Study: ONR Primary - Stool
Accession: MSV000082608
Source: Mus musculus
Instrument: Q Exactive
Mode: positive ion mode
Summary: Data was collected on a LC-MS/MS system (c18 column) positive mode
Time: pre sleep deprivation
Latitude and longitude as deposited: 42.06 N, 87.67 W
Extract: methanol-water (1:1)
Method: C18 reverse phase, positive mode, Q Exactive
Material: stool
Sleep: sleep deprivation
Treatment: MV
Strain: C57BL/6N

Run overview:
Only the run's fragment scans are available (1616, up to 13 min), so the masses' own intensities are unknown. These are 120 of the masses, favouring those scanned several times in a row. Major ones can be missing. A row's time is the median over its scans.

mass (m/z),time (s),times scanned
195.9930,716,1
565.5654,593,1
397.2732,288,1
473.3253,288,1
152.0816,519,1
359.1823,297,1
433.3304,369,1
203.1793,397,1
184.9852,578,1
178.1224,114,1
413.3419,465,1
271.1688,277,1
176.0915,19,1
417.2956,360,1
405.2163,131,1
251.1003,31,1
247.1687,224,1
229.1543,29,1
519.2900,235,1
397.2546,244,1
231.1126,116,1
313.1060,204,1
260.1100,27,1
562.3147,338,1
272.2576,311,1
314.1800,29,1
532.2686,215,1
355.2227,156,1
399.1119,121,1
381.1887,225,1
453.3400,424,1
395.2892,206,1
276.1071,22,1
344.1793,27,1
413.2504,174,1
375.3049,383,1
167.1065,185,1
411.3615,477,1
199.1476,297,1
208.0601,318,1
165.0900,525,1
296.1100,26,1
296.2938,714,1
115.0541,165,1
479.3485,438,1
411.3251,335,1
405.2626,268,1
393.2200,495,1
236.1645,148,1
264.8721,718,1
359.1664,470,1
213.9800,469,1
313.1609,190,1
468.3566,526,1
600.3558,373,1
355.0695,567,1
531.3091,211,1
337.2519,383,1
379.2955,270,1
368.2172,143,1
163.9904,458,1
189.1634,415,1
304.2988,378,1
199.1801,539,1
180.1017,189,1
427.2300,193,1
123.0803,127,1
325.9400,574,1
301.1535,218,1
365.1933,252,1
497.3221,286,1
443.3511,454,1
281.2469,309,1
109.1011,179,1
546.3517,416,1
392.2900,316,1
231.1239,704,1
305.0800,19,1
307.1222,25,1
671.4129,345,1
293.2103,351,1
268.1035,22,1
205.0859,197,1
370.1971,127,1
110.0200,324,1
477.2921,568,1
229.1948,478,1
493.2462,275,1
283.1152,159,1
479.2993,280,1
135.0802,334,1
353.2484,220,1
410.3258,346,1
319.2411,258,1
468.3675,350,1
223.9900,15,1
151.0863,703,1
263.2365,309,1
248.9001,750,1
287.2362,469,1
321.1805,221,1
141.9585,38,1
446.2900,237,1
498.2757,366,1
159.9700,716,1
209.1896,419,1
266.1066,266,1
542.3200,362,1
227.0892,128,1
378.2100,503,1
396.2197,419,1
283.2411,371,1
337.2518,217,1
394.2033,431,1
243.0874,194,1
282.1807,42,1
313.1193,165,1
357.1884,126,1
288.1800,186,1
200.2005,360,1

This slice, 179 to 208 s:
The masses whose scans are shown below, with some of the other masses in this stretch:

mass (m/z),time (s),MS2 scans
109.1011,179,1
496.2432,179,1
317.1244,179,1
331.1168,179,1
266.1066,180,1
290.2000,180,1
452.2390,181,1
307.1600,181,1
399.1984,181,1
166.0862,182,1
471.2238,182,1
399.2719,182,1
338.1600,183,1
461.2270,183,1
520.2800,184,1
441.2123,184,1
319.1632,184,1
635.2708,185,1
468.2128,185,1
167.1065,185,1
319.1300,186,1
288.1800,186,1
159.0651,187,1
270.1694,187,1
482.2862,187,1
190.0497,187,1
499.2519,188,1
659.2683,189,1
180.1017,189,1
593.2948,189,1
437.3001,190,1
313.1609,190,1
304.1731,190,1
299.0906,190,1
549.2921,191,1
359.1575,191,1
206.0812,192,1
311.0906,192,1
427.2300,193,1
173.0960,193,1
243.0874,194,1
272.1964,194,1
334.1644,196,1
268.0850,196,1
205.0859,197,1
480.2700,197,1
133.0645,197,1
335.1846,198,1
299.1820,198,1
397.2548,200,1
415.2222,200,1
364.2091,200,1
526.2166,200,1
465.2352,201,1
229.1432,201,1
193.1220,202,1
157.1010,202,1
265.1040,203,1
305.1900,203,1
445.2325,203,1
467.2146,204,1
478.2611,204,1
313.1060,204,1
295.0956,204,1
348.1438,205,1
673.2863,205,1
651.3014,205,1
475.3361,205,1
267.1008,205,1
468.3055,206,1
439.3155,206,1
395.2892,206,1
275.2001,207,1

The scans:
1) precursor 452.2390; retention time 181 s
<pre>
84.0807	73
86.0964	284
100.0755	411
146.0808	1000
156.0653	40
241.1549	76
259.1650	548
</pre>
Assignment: Likely formula C22H33N3O7 ([M+H]+, ion C22H34N3O7+). Confidence 0.90. Likely class: Carboxylic acids and derivatives.
Peak assignments: m/z 259.1650 C12H23N2O4+ loss of C10H11NO3 | m/z 241.1549 C12H21N2O3+ | m/z 156.0653 C7H10NO3+ | m/z 146.0808 C6H12NO3+ | m/z 100.0755 C5H10NO+ | m/z 86.0964 C5H12N+ | m/z 84.0807 C5H10N+

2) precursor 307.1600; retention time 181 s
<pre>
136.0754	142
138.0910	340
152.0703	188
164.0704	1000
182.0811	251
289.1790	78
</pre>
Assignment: Tentative formulas, best first: C11H23N4O6+ 0.70. Top candidate: [M+H]+ of C11H22N4O6. Under C11H23N4O6+: assigned product ions: 182.0811 C9H12NO3+, 164.0704 C9H10NO2+, 152.0703 C8H10NO2+, 138.0910 C8H12NO+, 136.0754 C8H10NO+.

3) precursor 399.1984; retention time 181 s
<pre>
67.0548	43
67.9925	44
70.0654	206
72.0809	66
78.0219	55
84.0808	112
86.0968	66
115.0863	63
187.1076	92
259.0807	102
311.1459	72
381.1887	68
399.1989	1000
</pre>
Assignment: Precursor loses H2O to 381.1887. By mass alone: 115.0863 C5H11N2O+, 86.0968 C5H12N+, 84.0808 C5H10N+, 72.0809 C4H10N+, 70.0654 C4H8N+, 67.0548 C5H7+.

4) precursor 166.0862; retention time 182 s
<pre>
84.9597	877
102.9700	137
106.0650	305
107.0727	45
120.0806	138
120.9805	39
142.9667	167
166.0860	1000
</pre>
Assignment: Likely formula C9H11NO2 ([M+H]+, ion C9H12NO2+).

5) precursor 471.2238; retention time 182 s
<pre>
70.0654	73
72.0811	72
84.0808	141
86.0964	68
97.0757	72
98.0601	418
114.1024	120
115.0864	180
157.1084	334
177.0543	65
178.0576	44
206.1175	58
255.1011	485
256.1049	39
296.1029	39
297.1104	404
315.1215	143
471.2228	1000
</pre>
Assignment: By mass alone: 157.1084 C6H13N4O+, 115.0864 C5H11N2O+, 114.1024 C5H12N3+, 98.0601 C5H8NO+, 97.0757 C5H9N2+, 86.0964 C5H12N+, 84.0808 C5H10N+, 72.0811 C4H10N+, 70.0654 C4H8N+.

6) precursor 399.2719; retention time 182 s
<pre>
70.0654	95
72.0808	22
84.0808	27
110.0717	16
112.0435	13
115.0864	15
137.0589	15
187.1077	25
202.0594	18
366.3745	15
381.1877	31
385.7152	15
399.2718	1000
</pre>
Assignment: By mass alone: 115.0864 C5H11N2O+, 84.0808 C5H10N+, 72.0808 C4H10N+, 70.0654 C4H8N+.

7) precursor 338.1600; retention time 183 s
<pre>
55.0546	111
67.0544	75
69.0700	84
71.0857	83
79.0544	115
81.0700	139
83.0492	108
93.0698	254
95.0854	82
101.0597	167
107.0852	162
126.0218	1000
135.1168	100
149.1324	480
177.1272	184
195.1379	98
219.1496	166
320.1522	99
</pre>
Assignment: Ion formula probably C17H24NO6+. The call may need more than this one scan. Confidence 0.53.
Peak assignments: m/z 195.1379 C12H19O2+ loss of C5H5NO4 | m/z 177.1272 C12H17O+ loss of C5H7NO5 | m/z 149.1324 C11H17+ loss of C6H7NO6 | m/z 135.1168 C10H15+ | m/z 107.0852 C8H11+ | m/z 101.0597 C5H9O2+ | m/z 95.0854 C7H11+ | m/z 93.0698 C7H9+ | m/z 83.0492 C5H7O+ | m/z 81.0700 C6H9+ | m/z 79.0544 C6H7+ | m/z 71.0857 C5H11+ | m/z 69.0700 C5H9+ | m/z 67.0544 C5H7+ | m/z 55.0546 C4H7+

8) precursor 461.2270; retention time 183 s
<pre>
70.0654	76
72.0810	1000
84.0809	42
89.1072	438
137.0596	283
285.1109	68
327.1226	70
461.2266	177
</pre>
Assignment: Ion formula probably C24H33N2O7+. This ion alone may not settle the call. Confidence 0.67.
Peak assignments: m/z 461.2266 C24H33N2O7+ precursor | m/z 327.1226 C19H19O5+ loss of C5H14N2O2 | m/z 285.1109 C17H17O4+ loss of C7H16N2O3 | m/z 137.0596 C8H9O2+ | m/z 89.1072 C4H13N2+ | m/z 84.0809 C5H10N+ | m/z 72.0810 C4H10N+ | m/z 70.0654 C4H8N+

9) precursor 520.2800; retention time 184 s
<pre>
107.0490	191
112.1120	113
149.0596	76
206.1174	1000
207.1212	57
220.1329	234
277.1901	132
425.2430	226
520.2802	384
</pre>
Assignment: Ion formula probably C30H38N3O5+. A better scan would help confirm this. Confidence 0.83.
Peak assignments: m/z 520.2802 C30H38N3O5+ precursor | m/z 425.2430 C25H33N2O4+ loss of C5H5NO | m/z 277.1901 C16H25N2O2+ | m/z 220.1329 C13H18NO2+ | m/z 206.1174 C12H16NO2+ | m/z 149.0596 C9H9O2+ | m/z 112.1120 C7H14N+ | m/z 107.0490 C7H7O+

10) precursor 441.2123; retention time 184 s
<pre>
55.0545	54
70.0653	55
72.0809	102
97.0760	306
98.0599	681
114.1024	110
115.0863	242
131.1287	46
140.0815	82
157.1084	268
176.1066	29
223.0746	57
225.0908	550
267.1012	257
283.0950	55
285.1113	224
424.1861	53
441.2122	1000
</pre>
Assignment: Likely formula C23H28N4O5 ([M+H]+, ion C23H29N4O5+). Confidence 0.76.
Peak assignments: m/z 441.2122 C23H29N4O5+ precursor | m/z 424.1861 C23H26N3O5+ loss of NH3 | m/z 285.1113 C17H17O4+ loss of C6H12N4O | m/z 267.1012 C17H15O3+ loss of C6H14N4O2 | m/z 225.0908 C15H13O2+ | m/z 223.0746 C15H11O2+ | m/z 176.1066 C11H14NO+ | m/z 157.1084 C6H13N4O+ | m/z 140.0815 C6H10N3O+ | m/z 131.1287 C5H15N4+ | m/z 115.0863 C5H11N2O+ | m/z 114.1024 C5H12N3+ | m/z 98.0599 C5H8NO+ | m/z 97.0760 C5H9N2+ | m/z 72.0809 C4H10N+ | m/z 70.0653 C4H8N+ | m/z 55.0545 C4H7+
Possible structures for C23H28N4O5 [M+H]+ (probability): N=C(N)NCCCCNC(=O)C1c2cc(CCC(=O)O)ccc2OC1c1ccc(O)cc1 (in silico), p=13% | N=C(N)NCCCCNC(=O)C1C(c2ccc(O)cc2)C(C(=O)O)C1c1ccc(O)cc1 (in silico), p=3% | something else, p=84%

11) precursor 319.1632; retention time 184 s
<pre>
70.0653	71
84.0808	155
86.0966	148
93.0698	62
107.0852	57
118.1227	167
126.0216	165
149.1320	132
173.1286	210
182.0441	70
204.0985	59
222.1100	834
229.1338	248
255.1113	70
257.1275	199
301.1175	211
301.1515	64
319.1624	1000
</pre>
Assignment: By mass alone: 173.1286 C8H17N2O2+, 149.1320 C11H17+, 118.1227 C6H16NO+, 107.0852 C8H11+, 93.0698 C7H9+, 86.0966 C5H12N+, 84.0808 C5H10N+, 70.0653 C4H8N+.

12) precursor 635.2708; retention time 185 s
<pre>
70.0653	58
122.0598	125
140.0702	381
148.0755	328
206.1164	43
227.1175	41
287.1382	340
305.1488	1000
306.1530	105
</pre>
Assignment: Ion formula probably C31H41N2O12+. The selected precursor is its M+2 isotope peak. Confidence 0.67.

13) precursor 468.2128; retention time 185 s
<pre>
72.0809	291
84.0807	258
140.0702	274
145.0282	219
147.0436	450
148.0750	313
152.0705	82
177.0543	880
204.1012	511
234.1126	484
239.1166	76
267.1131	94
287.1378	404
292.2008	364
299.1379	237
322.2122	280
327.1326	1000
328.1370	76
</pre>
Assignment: By mass alone: 152.0705 C8H10NO2+, 140.0702 C7H10NO2+, 84.0807 C5H10N+, 72.0809 C4H10N+. Tentative formulas, best first: C25H30N3O6+ 0.14.

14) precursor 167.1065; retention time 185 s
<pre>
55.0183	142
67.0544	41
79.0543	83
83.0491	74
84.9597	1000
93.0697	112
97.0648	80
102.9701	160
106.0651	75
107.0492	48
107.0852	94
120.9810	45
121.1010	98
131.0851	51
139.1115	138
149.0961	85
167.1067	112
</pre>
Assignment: Ion formula C10H15O2+; adduct and structure open. Some main peaks are unassigned, so the spectrum may be mixed.

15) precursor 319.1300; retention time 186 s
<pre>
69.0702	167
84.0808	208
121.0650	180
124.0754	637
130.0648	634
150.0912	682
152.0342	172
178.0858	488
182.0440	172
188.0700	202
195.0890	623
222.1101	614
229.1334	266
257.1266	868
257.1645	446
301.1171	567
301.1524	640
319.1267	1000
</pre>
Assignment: By mass alone: 150.0912 C9H12NO+, 130.0648 C9H8N+, 124.0754 C7H10NO+, 121.0650 C8H9O+, 84.0808 C5H10N+, 69.0702 C5H9+.

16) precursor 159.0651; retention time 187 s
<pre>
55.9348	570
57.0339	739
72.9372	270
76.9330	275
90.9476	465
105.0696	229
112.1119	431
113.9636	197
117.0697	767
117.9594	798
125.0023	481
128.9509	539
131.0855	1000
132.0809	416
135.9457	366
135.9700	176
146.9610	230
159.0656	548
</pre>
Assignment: Ion formula probably C7H11O4+. A better scan would help confirm this.

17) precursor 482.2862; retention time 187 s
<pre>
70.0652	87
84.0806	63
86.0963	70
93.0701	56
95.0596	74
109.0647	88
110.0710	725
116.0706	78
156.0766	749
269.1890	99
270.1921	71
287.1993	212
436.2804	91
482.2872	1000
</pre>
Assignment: Ion formula probably C24H40N3O7+. A better scan would help confirm this. Confidence 0.56.
Peak assignments: m/z 482.2872 C24H40N3O7+ precursor | m/z 436.2804 C23H38N3O5+ loss of CH2O2 | m/z 287.1993 C19H27O2+ loss of C5H13N3O5 | m/z 269.1890 C19H25O+ | m/z 156.0766 C6H10N3O2+ | m/z 116.0706 C5H10NO2+ | m/z 110.0710 C5H8N3+ | m/z 109.0647 C7H9O+ | m/z 95.0596 C5H7N2+ | m/z 93.0701 C7H9+ | m/z 86.0963 C5H12N+ | m/z 84.0806 C5H10N+ | m/z 70.0652 C4H8N+

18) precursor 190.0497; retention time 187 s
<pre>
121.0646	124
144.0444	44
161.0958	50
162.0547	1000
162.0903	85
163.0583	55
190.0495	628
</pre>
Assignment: [M+H]+ of C10H7NO3; a weak lead is Kynurenic acid, O=C(O)c1cc(=O)c2ccccc2[nH]1 or something close to it. Confidence 0.52. Likely class: Quinolines and derivatives.
Peak assignments: m/z 190.0495 C10H8NO3+ precursor | m/z 162.0547 C9H8NO2+ loss of CO | m/z 144.0444 C9H6NO+ loss of CH2O2
Possible structures for C10H7NO3 [M+H]+ (probability): Kynurenic acid, O=C(O)c1cc(=O)c2ccccc2[nH]1, p=32% | 8-hydroxy-2-quinolinecarboxylic acid, O=C(O)c1ccc2cccc(O)c2n1, p=7% | something else, p=61%

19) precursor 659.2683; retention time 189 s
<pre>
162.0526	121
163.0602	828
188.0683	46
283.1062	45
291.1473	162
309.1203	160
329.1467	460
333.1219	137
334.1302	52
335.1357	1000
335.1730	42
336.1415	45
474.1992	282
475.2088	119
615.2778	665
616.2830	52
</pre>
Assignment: Ion formula probably C33H40N4NaO9+. Confidence 0.74. Likely class: Tetrapyrroles and derivatives.
Peak assignments: m/z 615.2778 C32H40N4NaO7+ loss of CO2 | m/z 474.1992 C25H29N3NaO5+ loss of C8H11NO4 | m/z 335.1730 C19H24N2NaO2+ | m/z 334.1302 C21H17N3Na+ | m/z 329.1467 C16H22N2NaO4+ | m/z 309.1203 C16H18N2NaO3+ | m/z 291.1473 C17H20N2NaO+ | m/z 283.1062 C16H15N2O3+ | m/z 188.0683 C9H11NNaO2+ | m/z 163.0602 C6H11O5+ | m/z 162.0526 C7H9NNaO2+

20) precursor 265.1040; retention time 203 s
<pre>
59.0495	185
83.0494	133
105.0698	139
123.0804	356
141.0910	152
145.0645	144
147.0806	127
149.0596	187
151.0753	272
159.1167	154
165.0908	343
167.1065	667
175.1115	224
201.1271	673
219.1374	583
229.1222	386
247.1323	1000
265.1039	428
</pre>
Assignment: Likely formula C12H18O5 ([M+Na]+, ion C12H18NaO5+). A better scan would help confirm this. Confidence 0.85.
Peak assignments: m/z 265.1039 C12H18NaO5+ precursor | m/z 167.1065 C10H15O2+ loss of C2H3NaO3 | m/z 165.0908 C10H13O2+ loss of C2H5NaO3 | m/z 151.0753 C9H11O2+ loss of C3H7NaO3 | m/z 149.0596 C9H9O2+ | m/z 147.0806 C10H11O+ | m/z 145.0645 C10H9O+ | m/z 141.0910 C8H13O2+ loss of C4H5NaO3 | m/z 123.0804 C8H11O+ loss of C4H7NaO4 | m/z 105.0698 C8H9+ loss of C4H9NaO5 | m/z 83.0494 C5H7O+ loss of C7H11NaO4 | m/z 59.0495 C3H7O+

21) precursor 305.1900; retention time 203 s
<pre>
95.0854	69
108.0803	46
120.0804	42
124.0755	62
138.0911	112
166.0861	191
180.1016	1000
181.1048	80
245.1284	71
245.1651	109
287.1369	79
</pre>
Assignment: By mass alone: 95.0854 C7H11+.

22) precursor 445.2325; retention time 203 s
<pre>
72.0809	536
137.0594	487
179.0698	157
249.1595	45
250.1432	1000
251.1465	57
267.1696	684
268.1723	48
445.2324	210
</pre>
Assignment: [M+H]+ of C24H32N2O6; best candidate, uncertain: JBIR-94, COc1cc(CCC(=O)NCCCCNC(=O)CCc2ccc(O)c(OC)c2)ccc1O. Confidence 0.70. Likely class: Phenols.
Peak assignments: m/z 445.2324 C24H33N2O6+ precursor | m/z 267.1696 C14H23N2O3+ loss of C10H10O3 | m/z 250.1432 C14H20NO3+ loss of C10H13NO3 | m/z 249.1595 C14H21N2O2+ loss of C10H12O4 | m/z 179.0698 C10H11O3+ | m/z 137.0594 C8H9O2+ | m/z 72.0809 C4H10N+
Possible structures for C24H32N2O6 [M+H]+ (probability): JBIR-94, COc1cc(CCC(=O)NCCCCNC(=O)CCc2ccc(O)c(OC)c2)ccc1O, p=70% | something else, p=30%

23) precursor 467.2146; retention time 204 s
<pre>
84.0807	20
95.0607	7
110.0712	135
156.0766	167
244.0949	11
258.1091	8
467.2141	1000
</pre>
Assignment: Comes out with scan 22, and together they fit one molecule, C24H32N2O6, as [M+H]+ there and [M+Na]+ here. The ion is then C24H32N2NaO6+.

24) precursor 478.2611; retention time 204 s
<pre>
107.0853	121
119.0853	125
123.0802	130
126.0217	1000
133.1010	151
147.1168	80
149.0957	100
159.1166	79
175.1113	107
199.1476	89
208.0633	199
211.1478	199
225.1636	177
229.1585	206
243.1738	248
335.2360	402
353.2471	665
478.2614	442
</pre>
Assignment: Likely formula C26H43NO7S ([M+H-2H2O]+, ion C26H40NO5S+). Confidence 0.74. Likely class: Steroids and steroid derivatives.
Peak assignments: m/z 478.2614 C26H40NO5S+ precursor | m/z 353.2471 C24H33O2+ loss of C2H7NO3S | m/z 335.2360 C24H31O+ | m/z 243.1738 C17H23O+ | m/z 229.1585 C16H21O+ | m/z 225.1636 C17H21+ | m/z 211.1478 C16H19+ | m/z 208.0633 C7H14NO4S+ | m/z 199.1476 C15H19+ | m/z 175.1113 C12H15O+ | m/z 159.1166 C12H15+ | m/z 149.0957 C10H13O+ | m/z 147.1168 C11H15+ | m/z 133.1010 C10H13+ | m/z 126.0217 C2H8NO3S+ | m/z 123.0802 C8H11O+ | m/z 119.0853 C9H11+ | m/z 107.0853 C8H11+
Possible structures (probability): CC(CCC(=O)NCCS(=O)(=O)O)C1CCC2C3C=CC4CC(=O)CCC4(C)C3CC(O)C12C as [M+H-H2O]+ (in silico), p=7% | CC(CCC(=O)NCCS(=O)(=O)O)C1CCC2=C3CCC4CC(=O)CCC4(C)C3C=CC21C as [M+H]+ (in silico), p=4% | something else, p=89%

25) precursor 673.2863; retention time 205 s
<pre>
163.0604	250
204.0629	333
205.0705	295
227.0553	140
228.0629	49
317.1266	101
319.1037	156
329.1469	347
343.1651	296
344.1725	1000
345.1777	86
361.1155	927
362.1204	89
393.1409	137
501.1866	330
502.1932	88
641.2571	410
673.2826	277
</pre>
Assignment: Ion formula probably C34H42N4NaO9+. A better scan would help confirm this. Confidence 0.73.
Peak assignments: m/z 673.2826 C34H42N4NaO9+ precursor | m/z 641.2571 C33H38N4NaO8+ loss of CH4O | m/z 502.1932 C26H29N3NaO6+ loss of C8H13NO3 | m/z 361.1155 C19H18N2NaO4+ | m/z 344.1725 C20H23N3NaO+ | m/z 329.1469 C16H22N2NaO4+ | m/z 317.1266 C18H18N2NaO2+ | m/z 228.0629 C11H11NNaO3+ | m/z 205.0705 C8H13O6+ | m/z 204.0629 C9H11NNaO3+

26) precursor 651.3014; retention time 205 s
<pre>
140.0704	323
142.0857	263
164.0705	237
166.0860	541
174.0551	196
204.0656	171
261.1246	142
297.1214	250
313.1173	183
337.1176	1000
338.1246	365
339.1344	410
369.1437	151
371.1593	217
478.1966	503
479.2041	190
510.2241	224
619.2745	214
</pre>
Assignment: Likely formula C34H42N4O9 ([M+H]+, ion C34H43N4O9+). Confidence 0.87.
Peak assignments: m/z 619.2745 C33H39N4O8+ loss of CH4O | m/z 478.1966 C26H28N3O6+ loss of C8H15NO3 | m/z 371.1593 C20H23N2O5+ | m/z 369.1437 C20H21N2O5+ | m/z 339.1344 C19H19N2O4+ | m/z 338.1246 C19H18N2O4+• | m/z 337.1176 C19H17N2O4+ | m/z 313.1173 C17H17N2O4+ | m/z 297.1214 C14H19NO6+• | m/z 261.1246 C17H15N3+• | m/z 204.0656 C11H10NO3+ | m/z 174.0551 C10H8NO2+ | m/z 166.0860 C9H12NO2+ | m/z 164.0705 C9H10NO2+ | m/z 142.0857 C7H12NO2+ | m/z 140.0704 C7H10NO2+

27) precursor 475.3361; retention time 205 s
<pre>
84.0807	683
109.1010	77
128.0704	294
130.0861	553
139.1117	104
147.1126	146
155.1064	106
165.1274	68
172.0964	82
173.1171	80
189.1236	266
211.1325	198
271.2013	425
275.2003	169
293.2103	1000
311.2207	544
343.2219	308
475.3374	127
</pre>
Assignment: Ion formula probably C24H47N2O7+. Confidence 0.59.
Peak assignments: m/z 475.3374 C24H47N2O7+ precursor | m/z 343.2219 C17H31N2O5+ loss of C7H16O2 | m/z 311.2207 C18H31O4+ loss of C6H16N2O3 | m/z 271.2013 C14H27N2O3+ | m/z 211.1325 C12H19O3+ | m/z 189.1236 C8H17N2O3+ | m/z 173.1171 C9H17O3+ | m/z 172.0964 C8H14NO3+ | m/z 165.1274 C11H17O+ | m/z 155.1064 C9H15O2+ | m/z 147.1126 C6H15N2O2+ | m/z 139.1117 C9H15O+ | m/z 130.0861 C6H12NO2+ | m/z 128.0704 C6H10NO2+ | m/z 109.1010 C8H13+ | m/z 84.0807 C5H10N+

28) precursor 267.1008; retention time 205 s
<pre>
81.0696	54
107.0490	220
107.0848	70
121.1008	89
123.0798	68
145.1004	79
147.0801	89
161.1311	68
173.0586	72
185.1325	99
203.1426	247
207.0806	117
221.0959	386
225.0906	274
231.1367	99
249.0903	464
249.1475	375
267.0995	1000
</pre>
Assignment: Precursor loses H2O to 249.0903, C2H2O to 225.0906, CH2O2 to 221.0959, C2H4O2 to 207.0806. By mass alone: 145.1004 C11H13+, 121.1008 C9H13+, 107.0490 C7H7O+, 81.0696 C6H9+.

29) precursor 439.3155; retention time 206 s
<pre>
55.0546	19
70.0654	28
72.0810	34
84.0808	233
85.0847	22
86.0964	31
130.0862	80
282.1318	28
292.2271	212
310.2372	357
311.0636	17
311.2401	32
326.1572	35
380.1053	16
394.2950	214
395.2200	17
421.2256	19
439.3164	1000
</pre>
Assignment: Ion formula probably C24H43N2O5+. A better scan would help confirm this. Confidence 0.73.
Peak assignments: m/z 439.3164 C24H43N2O5+ precursor | m/z 394.2950 C23H40NO4+ loss of CH3NO | m/z 310.2372 C18H32NO3+ loss of C6H11NO2 | m/z 292.2271 C18H30NO2+ loss of C6H13NO3 | m/z 130.0862 C6H12NO2+ | m/z 86.0964 C5H12N+ | m/z 84.0808 C5H10N+ | m/z 72.0810 C4H10N+ | m/z 70.0654 C4H8N+ | m/z 55.0546 C4H7+

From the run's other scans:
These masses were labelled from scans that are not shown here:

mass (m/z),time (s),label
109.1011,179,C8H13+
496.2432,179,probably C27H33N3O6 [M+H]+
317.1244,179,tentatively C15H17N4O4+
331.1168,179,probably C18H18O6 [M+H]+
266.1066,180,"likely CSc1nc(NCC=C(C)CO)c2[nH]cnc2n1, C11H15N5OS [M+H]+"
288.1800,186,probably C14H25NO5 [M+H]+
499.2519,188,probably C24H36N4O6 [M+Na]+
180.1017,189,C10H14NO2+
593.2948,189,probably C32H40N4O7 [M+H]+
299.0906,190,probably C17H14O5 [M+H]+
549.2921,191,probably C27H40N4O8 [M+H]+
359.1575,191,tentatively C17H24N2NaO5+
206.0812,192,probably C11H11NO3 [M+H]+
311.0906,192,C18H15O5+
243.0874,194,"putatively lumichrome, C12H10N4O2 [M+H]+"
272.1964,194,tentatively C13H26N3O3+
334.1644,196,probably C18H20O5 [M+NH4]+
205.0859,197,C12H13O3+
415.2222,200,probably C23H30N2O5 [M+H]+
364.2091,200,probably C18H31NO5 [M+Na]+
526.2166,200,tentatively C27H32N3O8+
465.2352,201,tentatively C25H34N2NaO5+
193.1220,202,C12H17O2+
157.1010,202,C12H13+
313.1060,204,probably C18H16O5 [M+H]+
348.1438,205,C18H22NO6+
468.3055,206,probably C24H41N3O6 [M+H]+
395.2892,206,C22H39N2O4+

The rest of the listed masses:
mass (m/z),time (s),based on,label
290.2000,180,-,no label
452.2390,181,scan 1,probably C22H33N3O7 [M+H]+
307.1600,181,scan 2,no label
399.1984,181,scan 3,no label
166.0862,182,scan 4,probably C9H11NO2 [M+H]+
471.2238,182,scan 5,no label
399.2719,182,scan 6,no label
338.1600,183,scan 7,tentatively C17H24NO6+
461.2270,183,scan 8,tentatively C24H33N2O7+
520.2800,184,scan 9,tentatively C30H38N3O5+
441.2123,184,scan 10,probably C23H28N4O5 [M+H]+
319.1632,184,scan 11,no label
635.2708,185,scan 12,perhaps an isotope peak of C31H41N2O12+
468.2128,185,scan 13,no label
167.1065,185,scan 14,probably C10H15O2+ (the spectrum may be mixed)
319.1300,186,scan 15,no label
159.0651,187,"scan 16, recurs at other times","tentatively C7H11O4+ (perhaps background, or a peak's tail)"
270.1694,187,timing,probably [M+H-H2O]+ of the molecule that gives 288.1800 (C14H25NO5)
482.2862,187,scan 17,tentatively C24H40N3O7+
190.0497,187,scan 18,"tentatively Kynurenic acid or an isomer, C10H7NO3 [M+H]+"
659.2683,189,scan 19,tentatively C33H40N4NaO9+
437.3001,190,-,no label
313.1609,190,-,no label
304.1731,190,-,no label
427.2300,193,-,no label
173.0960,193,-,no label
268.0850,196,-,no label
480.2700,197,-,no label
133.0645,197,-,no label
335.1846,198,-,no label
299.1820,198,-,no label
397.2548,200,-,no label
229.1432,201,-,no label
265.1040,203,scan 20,probably C12H18O5 [M+Na]+
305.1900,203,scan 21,no label
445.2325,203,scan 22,"tentatively JBIR-94, C24H32N2O6 [M+H]+"
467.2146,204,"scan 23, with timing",probably [M+Na]+ of the molecule that gives 445.2325 (tentatively JBIR-94)
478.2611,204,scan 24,probably C26H43NO7S [M+H-2H2O]+
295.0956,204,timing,probably [M+H-H2O]+ of the molecule that gives 313.1060 (C18H16O5)
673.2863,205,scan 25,tentatively C34H42N4NaO9+
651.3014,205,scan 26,probably C34H42N4O9 [M+H]+
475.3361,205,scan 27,tentatively C24H47N2O7+
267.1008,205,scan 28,no label
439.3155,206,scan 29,tentatively C24H43N2O5+
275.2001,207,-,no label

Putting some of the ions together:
- At 186 s, 2 masses probably come from one molecule, C14H25NO5: 288.1800 [M+H]+ and 270.1694 [M+H-H2O]+.
- At 203 s, 2 masses probably come from one molecule, tentatively JBIR-94 (C24H32N2O6): 445.2325 [M+H]+ and 467.2146 [M+Na]+.
- At 204 s, 2 masses probably come from one molecule, C18H16O5: 313.1060 [M+H]+ and 295.0956 [M+H-H2O]+.